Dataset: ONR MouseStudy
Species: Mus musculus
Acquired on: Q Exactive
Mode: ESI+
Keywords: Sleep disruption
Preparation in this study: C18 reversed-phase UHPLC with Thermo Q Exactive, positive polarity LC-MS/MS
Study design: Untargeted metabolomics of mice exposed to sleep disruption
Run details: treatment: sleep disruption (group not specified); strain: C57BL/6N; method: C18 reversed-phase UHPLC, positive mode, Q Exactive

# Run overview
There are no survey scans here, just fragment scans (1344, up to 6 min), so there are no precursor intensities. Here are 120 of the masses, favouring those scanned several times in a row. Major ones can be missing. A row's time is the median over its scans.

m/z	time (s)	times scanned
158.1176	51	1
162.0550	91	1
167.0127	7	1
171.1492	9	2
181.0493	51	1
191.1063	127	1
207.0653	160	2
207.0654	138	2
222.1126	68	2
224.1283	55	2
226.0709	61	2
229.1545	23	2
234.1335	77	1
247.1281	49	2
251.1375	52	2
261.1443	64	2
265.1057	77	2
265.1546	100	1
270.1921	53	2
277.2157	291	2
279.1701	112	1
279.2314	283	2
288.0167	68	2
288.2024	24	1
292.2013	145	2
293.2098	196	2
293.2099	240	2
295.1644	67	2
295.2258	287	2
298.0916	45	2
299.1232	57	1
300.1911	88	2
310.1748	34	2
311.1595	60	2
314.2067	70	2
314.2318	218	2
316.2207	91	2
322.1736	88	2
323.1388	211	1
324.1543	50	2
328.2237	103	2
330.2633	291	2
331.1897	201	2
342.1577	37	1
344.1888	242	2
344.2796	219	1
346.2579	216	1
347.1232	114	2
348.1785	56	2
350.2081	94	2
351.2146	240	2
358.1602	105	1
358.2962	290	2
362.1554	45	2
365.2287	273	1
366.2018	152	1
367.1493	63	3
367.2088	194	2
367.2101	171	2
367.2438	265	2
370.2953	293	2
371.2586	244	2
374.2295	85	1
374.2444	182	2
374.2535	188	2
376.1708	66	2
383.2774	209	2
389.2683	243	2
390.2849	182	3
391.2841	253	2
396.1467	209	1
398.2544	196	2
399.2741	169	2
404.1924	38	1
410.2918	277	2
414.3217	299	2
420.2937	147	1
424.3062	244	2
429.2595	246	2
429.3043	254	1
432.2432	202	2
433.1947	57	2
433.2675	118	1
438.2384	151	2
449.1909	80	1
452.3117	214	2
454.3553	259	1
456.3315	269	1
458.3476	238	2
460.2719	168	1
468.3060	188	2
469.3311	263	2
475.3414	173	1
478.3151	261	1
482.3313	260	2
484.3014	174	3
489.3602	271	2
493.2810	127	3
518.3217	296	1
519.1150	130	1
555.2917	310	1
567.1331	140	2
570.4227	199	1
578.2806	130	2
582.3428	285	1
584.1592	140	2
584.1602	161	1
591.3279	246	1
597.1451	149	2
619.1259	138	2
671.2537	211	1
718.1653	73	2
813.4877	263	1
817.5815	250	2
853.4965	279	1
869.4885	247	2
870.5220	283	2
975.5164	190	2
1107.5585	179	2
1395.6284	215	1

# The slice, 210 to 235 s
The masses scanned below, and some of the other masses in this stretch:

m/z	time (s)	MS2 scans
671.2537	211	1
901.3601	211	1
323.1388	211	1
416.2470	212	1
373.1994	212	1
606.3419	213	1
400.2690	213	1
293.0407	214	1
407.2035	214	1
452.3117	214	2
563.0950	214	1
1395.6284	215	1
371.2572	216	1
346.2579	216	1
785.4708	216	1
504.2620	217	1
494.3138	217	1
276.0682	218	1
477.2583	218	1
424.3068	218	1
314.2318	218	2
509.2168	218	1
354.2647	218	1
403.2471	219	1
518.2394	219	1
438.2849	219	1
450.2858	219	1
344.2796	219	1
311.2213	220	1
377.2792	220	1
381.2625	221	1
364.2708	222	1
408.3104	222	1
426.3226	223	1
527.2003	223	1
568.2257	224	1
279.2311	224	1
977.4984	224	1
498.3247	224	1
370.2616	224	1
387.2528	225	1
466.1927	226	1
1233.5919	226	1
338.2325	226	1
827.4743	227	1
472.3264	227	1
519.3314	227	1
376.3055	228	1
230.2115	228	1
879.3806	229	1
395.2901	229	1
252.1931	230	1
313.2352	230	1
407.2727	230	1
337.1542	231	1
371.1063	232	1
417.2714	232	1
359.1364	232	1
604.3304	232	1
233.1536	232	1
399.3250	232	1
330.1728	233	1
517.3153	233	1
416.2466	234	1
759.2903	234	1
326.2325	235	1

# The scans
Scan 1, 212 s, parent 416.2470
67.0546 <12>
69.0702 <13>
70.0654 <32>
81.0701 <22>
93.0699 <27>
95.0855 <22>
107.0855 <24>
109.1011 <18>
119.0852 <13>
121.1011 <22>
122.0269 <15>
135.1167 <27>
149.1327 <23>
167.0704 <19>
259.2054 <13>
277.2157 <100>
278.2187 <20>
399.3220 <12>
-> C21H38NO5S+; most likely C21H37NO5S as [M+H]+. No structure assigned. Estimated probability 0.93.
Peaks:
  277.2157 C18H29O2+
  259.2054 C18H27O+
  167.0704 C9H11O3+
  149.1327 C11H17+
  135.1167 C10H15+
  122.0269 C3H8NO2S+
  121.1011 C9H13+
  119.0852 C9H11+
  109.1011 C8H13+
  107.0855 C8H11+
  95.0855 C7H11+
  93.0699 C7H9+
  81.0701 C6H9+
  70.0654 C4H8N+
  69.0702 C5H9+
  67.0546 C5H7+

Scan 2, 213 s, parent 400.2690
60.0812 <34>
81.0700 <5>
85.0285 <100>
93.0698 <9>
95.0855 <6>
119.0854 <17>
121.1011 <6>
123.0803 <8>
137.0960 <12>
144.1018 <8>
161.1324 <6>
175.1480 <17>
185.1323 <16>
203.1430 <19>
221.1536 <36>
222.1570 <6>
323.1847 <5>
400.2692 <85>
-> CAR 14:2;O2, C21H37NO6, [M+H]+; acylcarnitine by its class-specific fragments.
Peaks:
  400.2692 precursor
  323.1847 C18H27O5+
  221.1536 C14H21O2+
  203.1430 C14H19O+
  185.1323 C14H17+
  175.1480 C13H19+
  161.1324 C12H17+
  144.1018 C7H14NO2+
  137.0960 C9H13O+
  123.0803 C8H11O+
  121.1011 C9H13+
  119.0854 C9H11+
  95.0855 C7H11+
  93.0698 C7H9+
  85.0285 C4H5O2+
  81.0700 C6H9+
  60.0812 C3H10N+

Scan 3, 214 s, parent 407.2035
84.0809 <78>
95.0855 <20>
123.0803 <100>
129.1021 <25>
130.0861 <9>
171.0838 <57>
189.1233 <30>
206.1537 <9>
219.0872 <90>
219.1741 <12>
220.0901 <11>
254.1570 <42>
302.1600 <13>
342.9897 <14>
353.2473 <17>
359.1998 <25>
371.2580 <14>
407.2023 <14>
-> C18H35N2O4S2+; most likely C18H34N2O4S2 as [M+H]+. No structure assigned. Estimated probability 0.91. Class: Carboxylic acids and derivatives.
Candidates for C18H34N2O4S2 [M+H]+, with the chance of each:
  CSCCC(CCCCC(=O)NCCCCC(NC(C)=O)C(=O)O)SC (in silico) (0.12)
  something else (0.88)
Peaks:
  407.2023 precursor
  359.1998 C17H31N2O4S+ (CH4S lost)
  302.1600 C15H28NOS2+
  254.1570 C14H24NOS+
  219.1741 C15H23O+
  219.0872 C10H19OS2+
  206.1537 C13H20NO+
  189.1233 C8H17N2O3+
  171.0838 C9H15OS+
  130.0861 C6H12NO2+
  129.1021 C6H13N2O+
  123.0803 C8H11O+
  95.0855 C7H11+
  84.0809 C5H10N+

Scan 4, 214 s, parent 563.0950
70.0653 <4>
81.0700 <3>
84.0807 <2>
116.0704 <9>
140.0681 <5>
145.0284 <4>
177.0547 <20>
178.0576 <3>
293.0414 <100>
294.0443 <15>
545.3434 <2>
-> Ion formula C30H20NaO10+; adduct and structure open. Estimated probability 0.94.
Peaks:
  293.0414 C15H10NaO5+
  177.0547 C10H9O3+

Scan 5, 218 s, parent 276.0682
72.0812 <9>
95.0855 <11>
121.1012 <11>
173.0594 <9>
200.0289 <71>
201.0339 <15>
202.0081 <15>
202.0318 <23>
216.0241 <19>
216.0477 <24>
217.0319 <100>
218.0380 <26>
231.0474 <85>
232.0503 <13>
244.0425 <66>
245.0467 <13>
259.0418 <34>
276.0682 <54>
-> Ion formula C14H14NO3S+; adduct and structure open. Estimated probability 0.90.
Peaks:
  276.0682 precursor
  259.0418 C14H11O3S+ (NH3 lost)
  244.0425 C13H10NO2S+ (CH4O lost)
  231.0474 C13H11O2S+ (CH3NO lost)
  217.0319 C12H9O2S+ (C2H5NO lost)
  216.0477 C12H10NOS+ (C2H4O2 lost)
  216.0241 C12H8O2S+•
  202.0081 C11H6O2S+•
  200.0289 C12H8OS+•
  173.0594 C11H9O2+

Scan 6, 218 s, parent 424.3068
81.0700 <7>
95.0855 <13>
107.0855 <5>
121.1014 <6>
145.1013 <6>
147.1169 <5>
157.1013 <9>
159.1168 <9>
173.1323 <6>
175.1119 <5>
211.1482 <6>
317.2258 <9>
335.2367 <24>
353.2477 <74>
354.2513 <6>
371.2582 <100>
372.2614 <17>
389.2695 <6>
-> Ion formula C24H42NO5+; adduct and structure open. Estimated probability 1.00. Class: Steroids and steroid derivatives.
Peaks:
  389.2695 C24H37O4+ (H2O + NH3 lost)
  371.2582 C24H35O3+ (2 H2O + NH3 lost)
  353.2477 C24H33O2+
  335.2367 C24H31O+
  211.1482 C16H19+
  175.1119 C12H15O+
  173.1323 C13H17+
  159.1168 C12H15+
  157.1013 C12H13+
  147.1169 C11H15+
  145.1013 C11H13+
  121.1014 C9H13+
  107.0855 C8H11+
  95.0855 C7H11+
  81.0700 C6H9+

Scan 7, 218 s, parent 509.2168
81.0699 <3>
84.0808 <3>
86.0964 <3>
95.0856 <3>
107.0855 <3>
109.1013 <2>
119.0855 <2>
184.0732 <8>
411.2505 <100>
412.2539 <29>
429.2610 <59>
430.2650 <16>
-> C24H38NaO8S+; most likely C24H38O8S as [M+Na]+. No structure assigned. Estimated probability 0.98. Class: Steroids and steroid derivatives.
Candidates for C24H38O8S [M+Na]+, with the chance of each:
  CC(CCC(=O)O)C1CCC2C3C(O)CC4CC(OS(=O)(=O)O)CCC4(C)C3CC(=O)C12C (in silico) (0.13)
  CC(CCC(=O)O)C1CCC2C3C(OS(=O)(=O)O)CC4CC(=O)CCC4(C)C3CC(O)C12C (0.13)
  CC(CCC(=O)O)C1CCC2C3C(=O)CC4CC(O)CCC4(C)C3CC(OS(=O)(=O)O)C12C (in silico) (0.03)
  something else (0.71)
Peaks:
  429.2610 C24H38NaO5+ (SO3 lost)
  411.2505 C24H36NaO4+ (H2O4S lost)

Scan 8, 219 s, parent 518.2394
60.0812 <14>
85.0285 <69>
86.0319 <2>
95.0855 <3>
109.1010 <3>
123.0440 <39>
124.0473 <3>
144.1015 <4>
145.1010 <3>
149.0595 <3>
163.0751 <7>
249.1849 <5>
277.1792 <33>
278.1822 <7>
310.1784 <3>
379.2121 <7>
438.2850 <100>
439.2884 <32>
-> C24H40NO9S+; most likely C24H39NO9S as [M+H]+. No structure assigned. Estimated probability 0.81. Class: Fatty Acyls. This scan alone may not settle the call.
Candidates for C24H39NO9S [M+H]+, with the chance of each:
  C[N+](C)(C)CC(CC(=O)[O-])OC(=O)CCCCCCCCCCc1cc(O)cc(OS(=O)(=O)O)c1 (in silico) (0.13)
  something else (0.87)
Peaks:
  438.2850 C24H40NO6+ (SO3 lost)
  379.2121 C21H31O6+
  277.1792 C17H25O3+
  249.1849 C16H25O2+
  163.0751 C10H11O2+
  144.1015 C7H14NO2+
  123.0440 C7H7O2+
  85.0285 C4H5O2+
  60.0812 C3H10N+

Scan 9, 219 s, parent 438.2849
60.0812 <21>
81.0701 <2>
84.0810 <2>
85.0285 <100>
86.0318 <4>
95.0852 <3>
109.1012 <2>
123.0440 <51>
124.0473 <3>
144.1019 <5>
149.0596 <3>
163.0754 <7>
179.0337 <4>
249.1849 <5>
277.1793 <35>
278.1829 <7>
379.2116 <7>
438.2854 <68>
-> acylcarnitine; CAR 17:4;O2; C24H39NO6; [M+H]+.
Peaks:
  438.2854 precursor
  379.2116 C21H31O6+ (C3H9N lost)
  277.1793 C17H25O3+
  249.1849 C16H25O2+
  179.0337 C9H7O4+
  163.0754 C10H11O2+
  144.1019 C7H14NO2+
  123.0440 C7H7O2+
  85.0285 C4H5O2+
  60.0812 C3H10N+

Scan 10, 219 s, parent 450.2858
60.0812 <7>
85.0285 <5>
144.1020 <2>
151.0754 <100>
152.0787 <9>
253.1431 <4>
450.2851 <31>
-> Low-mass fragments fit 85.0285 C4H5O2+, 60.0812 C3H10N+. Formula: undetermined. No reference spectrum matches.

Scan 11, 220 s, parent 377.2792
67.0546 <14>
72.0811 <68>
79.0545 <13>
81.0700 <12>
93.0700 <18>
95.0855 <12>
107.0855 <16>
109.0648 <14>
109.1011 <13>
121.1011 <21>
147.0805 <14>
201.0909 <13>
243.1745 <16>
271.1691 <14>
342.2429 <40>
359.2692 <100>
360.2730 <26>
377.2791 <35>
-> C22H37N2O3+; most likely C22H36N2O3 as [M+H]+. No structure assigned. Estimated probability 0.94.
Peaks:
  377.2791 precursor
  359.2692 C22H35N2O2+ (H2O lost)
  342.2429 C22H32NO2+ (H2O + NH3 lost)
  243.1745 C17H23O+
  201.0909 C13H13O2+
  147.0805 C10H11O+
  121.1011 C9H13+
  109.1011 C8H13+
  109.0648 C7H9O+
  107.0855 C8H11+
  95.0855 C7H11+
  93.0700 C7H9+
  81.0700 C6H9+
  79.0545 C6H7+
  72.0811 C4H10N+
  67.0546 C5H7+

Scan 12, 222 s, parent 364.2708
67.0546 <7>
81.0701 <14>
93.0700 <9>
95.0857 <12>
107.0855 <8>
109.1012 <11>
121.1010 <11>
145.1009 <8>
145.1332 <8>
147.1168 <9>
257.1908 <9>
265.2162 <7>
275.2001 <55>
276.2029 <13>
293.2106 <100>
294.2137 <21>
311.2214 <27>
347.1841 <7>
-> C18H38NO6+; most likely C18H34O6 as [M+NH4]+. No structure assigned. Estimated probability 0.98. Class: Fatty Acyls.
Peaks:
  311.2214 C18H31O4+ (2 H2O + NH3 lost)
  293.2106 C18H29O3+
  275.2001 C18H27O2+
  265.2162 C17H29O2+
  147.1168 C11H15+
  145.1009 C11H13+
  121.1010 C9H13+
  109.1012 C8H13+
  107.0855 C8H11+
  95.0857 C7H11+
  93.0700 C7H9+
  81.0701 C6H9+
  67.0546 C5H7+

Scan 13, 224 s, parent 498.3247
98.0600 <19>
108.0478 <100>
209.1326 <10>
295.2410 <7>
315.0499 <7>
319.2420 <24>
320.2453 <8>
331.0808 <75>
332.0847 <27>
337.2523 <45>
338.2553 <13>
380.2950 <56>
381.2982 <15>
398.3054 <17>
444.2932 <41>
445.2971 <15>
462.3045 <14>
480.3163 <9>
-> Tentatively CC(CCC(=O)NCCS(C)=O)C1CCC2C3C(O)CC4CC(O)CCC4(C)C3CC(O)C12C (C27H47NO5S, [M+H]+). Estimated probability 0.55. Class: Steroids and steroid derivatives.
Candidates for C27H47NO5S [M+H]+, with the chance of each:
  CC(CCC(=O)NCCS(C)=O)C1CCC2C3C(O)CC4CC(O)CCC4(C)C3CC(O)C12C (0.55)
  something else (0.45)
Peaks:
  480.3163 C27H46NO4S+ (H2O lost)
  462.3045 C27H44NO3S+ (2 H2O lost)
  444.2932 C27H42NO2S+ (3 H2O lost)
  398.3054 C26H40NO2+
  380.2950 C26H38NO+
  337.2523 C24H33O+
  319.2420 C24H31+
  209.1326 C16H17+
  108.0478 C3H10NOS+
  98.0600 C5H8NO+

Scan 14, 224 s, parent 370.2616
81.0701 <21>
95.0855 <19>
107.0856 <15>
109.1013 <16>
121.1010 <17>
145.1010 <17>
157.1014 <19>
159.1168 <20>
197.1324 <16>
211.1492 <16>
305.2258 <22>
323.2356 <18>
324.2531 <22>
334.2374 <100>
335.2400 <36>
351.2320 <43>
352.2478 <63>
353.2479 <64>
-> Low-mass fragments fit 159.1168 C12H15+, 157.1014 C12H13+, 145.1010 C11H13+, 121.1010 C9H13+, 109.1013 C8H13+, 107.0856 C8H11+, 95.0855 C7H11+, 81.0701 C6H9+. Formula: undetermined. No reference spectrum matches.

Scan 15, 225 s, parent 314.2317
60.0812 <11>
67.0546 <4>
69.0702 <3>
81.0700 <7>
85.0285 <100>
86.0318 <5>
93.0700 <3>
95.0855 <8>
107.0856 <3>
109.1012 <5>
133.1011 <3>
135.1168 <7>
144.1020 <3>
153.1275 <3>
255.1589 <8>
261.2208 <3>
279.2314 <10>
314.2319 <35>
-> CAR 10:1, C17H31NO4, [M+H]+; acylcarnitine by its class-specific fragments. The chain is known only by its carbons and double bonds.
Peaks:
  314.2319 precursor
  255.1589 C14H23O4+ (C3H9N lost)
  135.1168 C10H15+
  109.1012 C8H13+
  95.0855 C7H11+
  85.0285 C4H5O2+
  81.0700 C6H9+
  67.0546 C5H7+
  60.0812 C3H10N+

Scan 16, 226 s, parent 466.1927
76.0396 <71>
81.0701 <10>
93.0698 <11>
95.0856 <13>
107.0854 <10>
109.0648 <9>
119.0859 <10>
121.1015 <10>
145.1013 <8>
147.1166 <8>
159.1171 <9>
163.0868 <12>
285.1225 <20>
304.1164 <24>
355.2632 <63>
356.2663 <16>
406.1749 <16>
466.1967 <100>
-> Low-mass fragments fit 159.1171 C12H15+, 147.1166 C11H15+, 145.1013 C11H13+, 121.1015 C9H13+, 119.0859 C9H11+, 109.0648 C7H9O+, 107.0854 C8H11+, 95.0856 C7H11+, 93.0698 C7H9+, 81.0701 C6H9+, 76.0396 C2H6NO2+. Formula: undetermined. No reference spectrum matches.

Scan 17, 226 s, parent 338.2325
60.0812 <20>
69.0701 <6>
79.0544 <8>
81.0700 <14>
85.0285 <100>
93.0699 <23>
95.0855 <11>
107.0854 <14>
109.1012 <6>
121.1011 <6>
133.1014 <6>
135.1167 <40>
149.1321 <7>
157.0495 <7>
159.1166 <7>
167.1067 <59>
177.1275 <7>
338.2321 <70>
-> Ion formula C19H32NO4+; adduct and structure open. Estimated probability 1.00.
Peaks:
  338.2321 precursor
  177.1275 C12H17O+
  167.1067 C10H15O2+
  159.1166 C12H15+
  157.0495 C7H9O4+
  149.1321 C11H17+
  135.1167 C10H15+
  133.1014 C10H13+
  121.1011 C9H13+
  109.1012 C8H13+
  107.0854 C8H11+
  95.0855 C7H11+
  93.0699 C7H9+
  85.0285 C4H5O2+
  81.0700 C6H9+
  79.0544 C6H7+
  69.0701 C5H9+
  60.0812 C3H10N+

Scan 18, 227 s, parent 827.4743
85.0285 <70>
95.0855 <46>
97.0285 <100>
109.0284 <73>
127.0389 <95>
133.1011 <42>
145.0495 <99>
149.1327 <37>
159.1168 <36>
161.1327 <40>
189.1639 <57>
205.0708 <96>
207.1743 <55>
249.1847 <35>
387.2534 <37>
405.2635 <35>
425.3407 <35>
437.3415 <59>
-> C43H71O15+; most likely C43H70O15 as [M+H]+. No structure assigned. Estimated probability 0.92. Class: Prenol lipids.
Peaks:
  437.3415 C30H45O2+
  425.3407 C29H45O2+
  405.2635 C24H37O5+
  387.2534 C24H35O4+
  249.1847 C16H25O2+
  207.1743 C14H23O+
  205.0708 C8H13O6+
  189.1639 C14H21+
  161.1327 C12H17+
  159.1168 C12H15+
  149.1327 C11H17+
  145.0495 C6H9O4+
  133.1011 C10H13+
  127.0389 C6H7O3+
  109.0284 C6H5O2+
  97.0285 C5H5O2+
  95.0855 C7H11+
  85.0285 C4H5O2+

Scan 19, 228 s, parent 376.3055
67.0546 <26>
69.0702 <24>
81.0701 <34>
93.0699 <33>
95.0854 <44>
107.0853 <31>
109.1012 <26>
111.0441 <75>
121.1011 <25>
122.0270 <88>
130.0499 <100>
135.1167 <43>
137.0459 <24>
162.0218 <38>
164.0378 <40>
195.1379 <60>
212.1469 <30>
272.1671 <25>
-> Tentative composition C20H42NO5+. This scan alone may not settle the call. Estimated probability 0.70.
Peaks:
  195.1379 C12H19O2+
  135.1167 C10H15+
  121.1011 C9H13+
  111.0441 C6H7O2+
  109.1012 C8H13+
  107.0853 C8H11+
  95.0854 C7H11+
  93.0699 C7H9+
  81.0701 C6H9+
  69.0702 C5H9+
  67.0546 C5H7+

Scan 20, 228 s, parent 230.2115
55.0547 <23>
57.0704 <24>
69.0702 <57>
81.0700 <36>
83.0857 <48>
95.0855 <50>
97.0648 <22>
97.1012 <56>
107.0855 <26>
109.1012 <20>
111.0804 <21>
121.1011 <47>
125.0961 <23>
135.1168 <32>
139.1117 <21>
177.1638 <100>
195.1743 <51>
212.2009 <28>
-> Ion formula C13H28NO2+; adduct and structure open. Estimated probability 0.99. Class: Fatty Acyls.
Peaks:
  212.2009 C13H26NO+ (H2O lost)
  195.1743 C13H23O+ (H2O + NH3 lost)
  177.1638 C13H21+ (2 H2O + NH3 lost)
  135.1168 C10H15+
  125.0961 C8H13O+
  121.1011 C9H13+
  111.0804 C7H11O+
  109.1012 C8H13+
  107.0855 C8H11+
  97.1012 C7H13+
  97.0648 C6H9O+
  95.0855 C7H11+
  83.0857 C6H11+
  81.0700 C6H9+
  69.0702 C5H9+
  57.0704 C4H9+
  55.0547 C4H7+

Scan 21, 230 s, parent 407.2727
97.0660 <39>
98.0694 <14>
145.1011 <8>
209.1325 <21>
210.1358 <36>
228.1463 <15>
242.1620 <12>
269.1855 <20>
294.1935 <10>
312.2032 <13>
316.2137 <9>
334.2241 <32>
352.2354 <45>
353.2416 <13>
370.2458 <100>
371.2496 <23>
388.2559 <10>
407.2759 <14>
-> Low-mass fragments fit 145.1011 C11H13+. Formula: undetermined. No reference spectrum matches.

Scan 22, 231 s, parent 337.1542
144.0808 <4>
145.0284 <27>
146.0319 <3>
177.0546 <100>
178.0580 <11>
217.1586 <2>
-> Likely COc1cc(C=CC(=O)NCCc2c[nH]c3ccccc23)ccc1O (C20H20N2O3, [M+H]+). Estimated probability 0.76.
Candidates for C20H20N2O3 [M+H]+, with the chance of each:
  COc1cc(C=CC(=O)NCCc2c[nH]c3ccccc23)ccc1O (0.76)
  something else (0.24)
Peaks:
  177.0546 C10H9O3+ feruloyl acylium
  145.0284 C9H5O2+

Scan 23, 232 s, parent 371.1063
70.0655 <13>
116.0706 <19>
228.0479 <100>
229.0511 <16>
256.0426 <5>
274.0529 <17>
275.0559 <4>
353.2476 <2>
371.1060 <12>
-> Ion formula C19H19N2O4S+; adduct and structure open. Estimated probability 0.97. Class: Carboxylic acids and derivatives.
Peaks:
  371.1060 precursor
  274.0529 C14H12NO3S+ (C5H7NO lost)
  256.0426 C14H10NO2S+
  228.0479 C13H10NOS+
  116.0706 C5H10NO2+
  70.0655 C4H8N+

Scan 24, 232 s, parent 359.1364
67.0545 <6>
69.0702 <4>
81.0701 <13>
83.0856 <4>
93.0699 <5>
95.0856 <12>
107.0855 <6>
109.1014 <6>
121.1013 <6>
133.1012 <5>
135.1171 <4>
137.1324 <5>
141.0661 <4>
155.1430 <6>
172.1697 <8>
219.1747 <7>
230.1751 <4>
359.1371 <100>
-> Appears at about the same time as scan 22, and together they fit one molecule, C20H20N2O3, as [M+H]+ there and [M+Na]+ here. Likely COc1cc(C=CC(=O)NCCc2c[nH]c3ccccc23)ccc1O (C20H20N2O3, [M+Na]+). Another ion of the same compound would help confirm this. Estimated probability 0.71.
Peaks:
  359.1371 precursor
  141.0661 C6H9N2O2+
  135.1171 C10H15+
  133.1012 C10H13+
  121.1013 C9H13+
  109.1014 C8H13+
  107.0855 C8H11+
  95.0856 C7H11+
  93.0699 C7H9+
  83.0856 C6H11+
  81.0701 C6H9+
  69.0702 C5H9+
  67.0545 C5H7+

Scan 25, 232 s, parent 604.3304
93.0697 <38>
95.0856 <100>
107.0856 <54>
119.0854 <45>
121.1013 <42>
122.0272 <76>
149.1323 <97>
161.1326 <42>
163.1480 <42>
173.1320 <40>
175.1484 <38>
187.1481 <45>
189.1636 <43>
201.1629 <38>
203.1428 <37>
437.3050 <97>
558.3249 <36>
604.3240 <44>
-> Tentative composition C33H50NO7S+. Estimated probability 0.65.
Peaks:
  604.3240 precursor
  558.3249 C32H48NO5S+ (CH2O2 lost)
  437.3050 C29H41O3+
  203.1428 C14H19O+
  201.1629 C15H21+
  189.1636 C14H21+
  187.1481 C14H19+
  175.1484 C13H19+
  173.1320 C13H17+
  163.1480 C12H19+
  161.1326 C12H17+
  149.1323 C11H17+
  122.0272 C3H8NO2S+
  121.1013 C9H13+
  119.0854 C9H11+
  107.0856 C8H11+
  95.0856 C7H11+
  93.0697 C7H9+

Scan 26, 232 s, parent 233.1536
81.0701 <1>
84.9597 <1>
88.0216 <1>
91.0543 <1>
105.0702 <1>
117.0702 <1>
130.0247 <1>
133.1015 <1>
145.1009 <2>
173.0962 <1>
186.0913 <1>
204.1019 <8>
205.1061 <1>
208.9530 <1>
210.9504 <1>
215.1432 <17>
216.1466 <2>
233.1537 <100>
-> Ion formula C15H21O2+; adduct and structure open. Estimated probability 0.98.
Peaks:
  233.1537 precursor
  215.1432 C15H19O+ (H2O lost)
  173.0962 C12H13O+ (C3H8O lost)
  145.1009 C11H13+ (C4H8O2 lost)
  117.0702 C9H9+
  105.0702 C8H9+
  91.0543 C7H7+

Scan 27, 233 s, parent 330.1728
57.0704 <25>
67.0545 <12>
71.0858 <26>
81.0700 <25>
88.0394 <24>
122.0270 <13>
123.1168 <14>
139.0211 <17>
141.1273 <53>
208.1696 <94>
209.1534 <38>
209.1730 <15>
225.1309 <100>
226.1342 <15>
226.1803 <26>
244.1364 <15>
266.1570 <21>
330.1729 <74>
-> Ion formula C16H28NO4S+; adduct and structure open. Estimated probability 0.99. Class: Carboxylic acids and derivatives.
Peaks:
  330.1729 precursor
  266.1570 C15H24NOS+ (CH2O2 + H2O lost)
  244.1364 C12H22NO2S+ (C4H6O2 lost)
  226.1803 C13H24NO2+
  225.1309 C13H21OS+
  209.1534 C13H21O2+
  208.1696 C13H22NO+
  141.1273 C9H17O+
  139.0211 C7H7OS+
  123.1168 C9H15+
  122.0270 C3H8NO2S+
  88.0394 C3H6NO2+
  81.0700 C6H9+
  71.0858 C5H11+
  67.0545 C5H7+
  57.0704 C4H9+

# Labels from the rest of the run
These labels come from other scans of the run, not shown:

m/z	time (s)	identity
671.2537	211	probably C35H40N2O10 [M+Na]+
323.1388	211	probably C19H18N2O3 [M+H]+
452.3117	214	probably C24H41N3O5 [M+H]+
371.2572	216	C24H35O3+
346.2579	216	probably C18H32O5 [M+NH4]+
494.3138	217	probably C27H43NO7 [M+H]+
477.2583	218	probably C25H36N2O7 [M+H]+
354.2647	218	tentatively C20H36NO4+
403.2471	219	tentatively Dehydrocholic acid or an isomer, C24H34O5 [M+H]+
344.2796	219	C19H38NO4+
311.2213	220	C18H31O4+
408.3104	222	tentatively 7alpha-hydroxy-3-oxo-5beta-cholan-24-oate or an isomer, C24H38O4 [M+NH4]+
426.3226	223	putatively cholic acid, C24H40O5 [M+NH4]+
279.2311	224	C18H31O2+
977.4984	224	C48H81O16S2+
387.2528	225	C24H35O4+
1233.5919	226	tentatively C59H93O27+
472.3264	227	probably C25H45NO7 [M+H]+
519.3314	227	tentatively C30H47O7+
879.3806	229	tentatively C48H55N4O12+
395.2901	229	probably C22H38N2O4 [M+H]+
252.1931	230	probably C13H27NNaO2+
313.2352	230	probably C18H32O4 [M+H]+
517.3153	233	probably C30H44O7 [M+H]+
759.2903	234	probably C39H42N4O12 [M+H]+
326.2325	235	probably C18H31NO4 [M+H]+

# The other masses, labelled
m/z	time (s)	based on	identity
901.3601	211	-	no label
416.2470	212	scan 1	probably C21H37NO5S [M+H]+
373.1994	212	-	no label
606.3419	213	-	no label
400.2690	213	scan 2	CAR 14:2;O2, C21H37NO6 [M+H]+
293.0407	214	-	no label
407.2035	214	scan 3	probably C18H34N2O4S2 [M+H]+
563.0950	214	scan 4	C30H20NaO10+
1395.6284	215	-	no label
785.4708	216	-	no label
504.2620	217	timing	probably [M+NH4]+ of the molecule that gives 509.2168 (C24H38O8S)
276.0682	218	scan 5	C14H14NO3S+
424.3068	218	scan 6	C24H42NO5+
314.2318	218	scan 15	CAR 10:1, C17H31NO4 [M+H]+
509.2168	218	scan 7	probably C24H38O8S [M+Na]+
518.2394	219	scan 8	probably C24H39NO9S [M+H]+
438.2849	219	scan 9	CAR 17:4;O2, C24H39NO6 [M+H]+
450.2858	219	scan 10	no label
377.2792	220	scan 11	probably C22H36N2O3 [M+H]+
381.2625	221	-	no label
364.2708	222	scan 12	probably C18H34O6 [M+NH4]+
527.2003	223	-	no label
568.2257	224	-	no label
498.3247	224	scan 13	tentatively CC(CCC(=O)NCCS(C)=O)C1CCC2C3C(O)CC4CC(O)CCC4(C)C3CC(O)C12C, C27H47NO5S [M+H]+
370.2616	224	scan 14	no label
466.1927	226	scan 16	no label
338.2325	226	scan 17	C19H32NO4+
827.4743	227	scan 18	probably C43H70O15 [M+H]+
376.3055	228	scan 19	tentatively C20H42NO5+
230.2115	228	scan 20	C13H28NO2+
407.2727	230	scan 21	no label
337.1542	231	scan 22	likely COc1cc(C=CC(=O)NCCc2c[nH]c3ccccc23)ccc1O, C20H20N2O3 [M+H]+
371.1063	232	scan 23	C19H19N2O4S+
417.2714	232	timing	probably [M+Na]+ of the molecule that gives 395.2901 (C22H38N2O4)
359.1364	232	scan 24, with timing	probably [M+Na]+ of the molecule that gives 337.1542 (likely COc1cc(C=CC(=O)NCCc2c[nH]c3ccccc23)ccc1O)
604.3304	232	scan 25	tentatively C33H50NO7S+
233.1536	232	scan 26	C15H21O2+
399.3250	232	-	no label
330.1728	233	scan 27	C16H28NO4S+
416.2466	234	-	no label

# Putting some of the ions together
- At 218 s, 2 masses probably come from one molecule, C24H38O8S: 509.2168 [M+Na]+ and 504.2620 [M+NH4]+.
- At 229 s, 2 masses probably come from one molecule, C22H38N2O4: 395.2901 [M+H]+ and 417.2714 [M+Na]+.
- At 231 s, 2 masses probably come from one molecule, likely COc1cc(C=CC(=O)NCCc2c[nH]c3ccccc23)ccc1O (C20H20N2O3): 337.1542 [M+H]+ and 359.1364 [M+Na]+.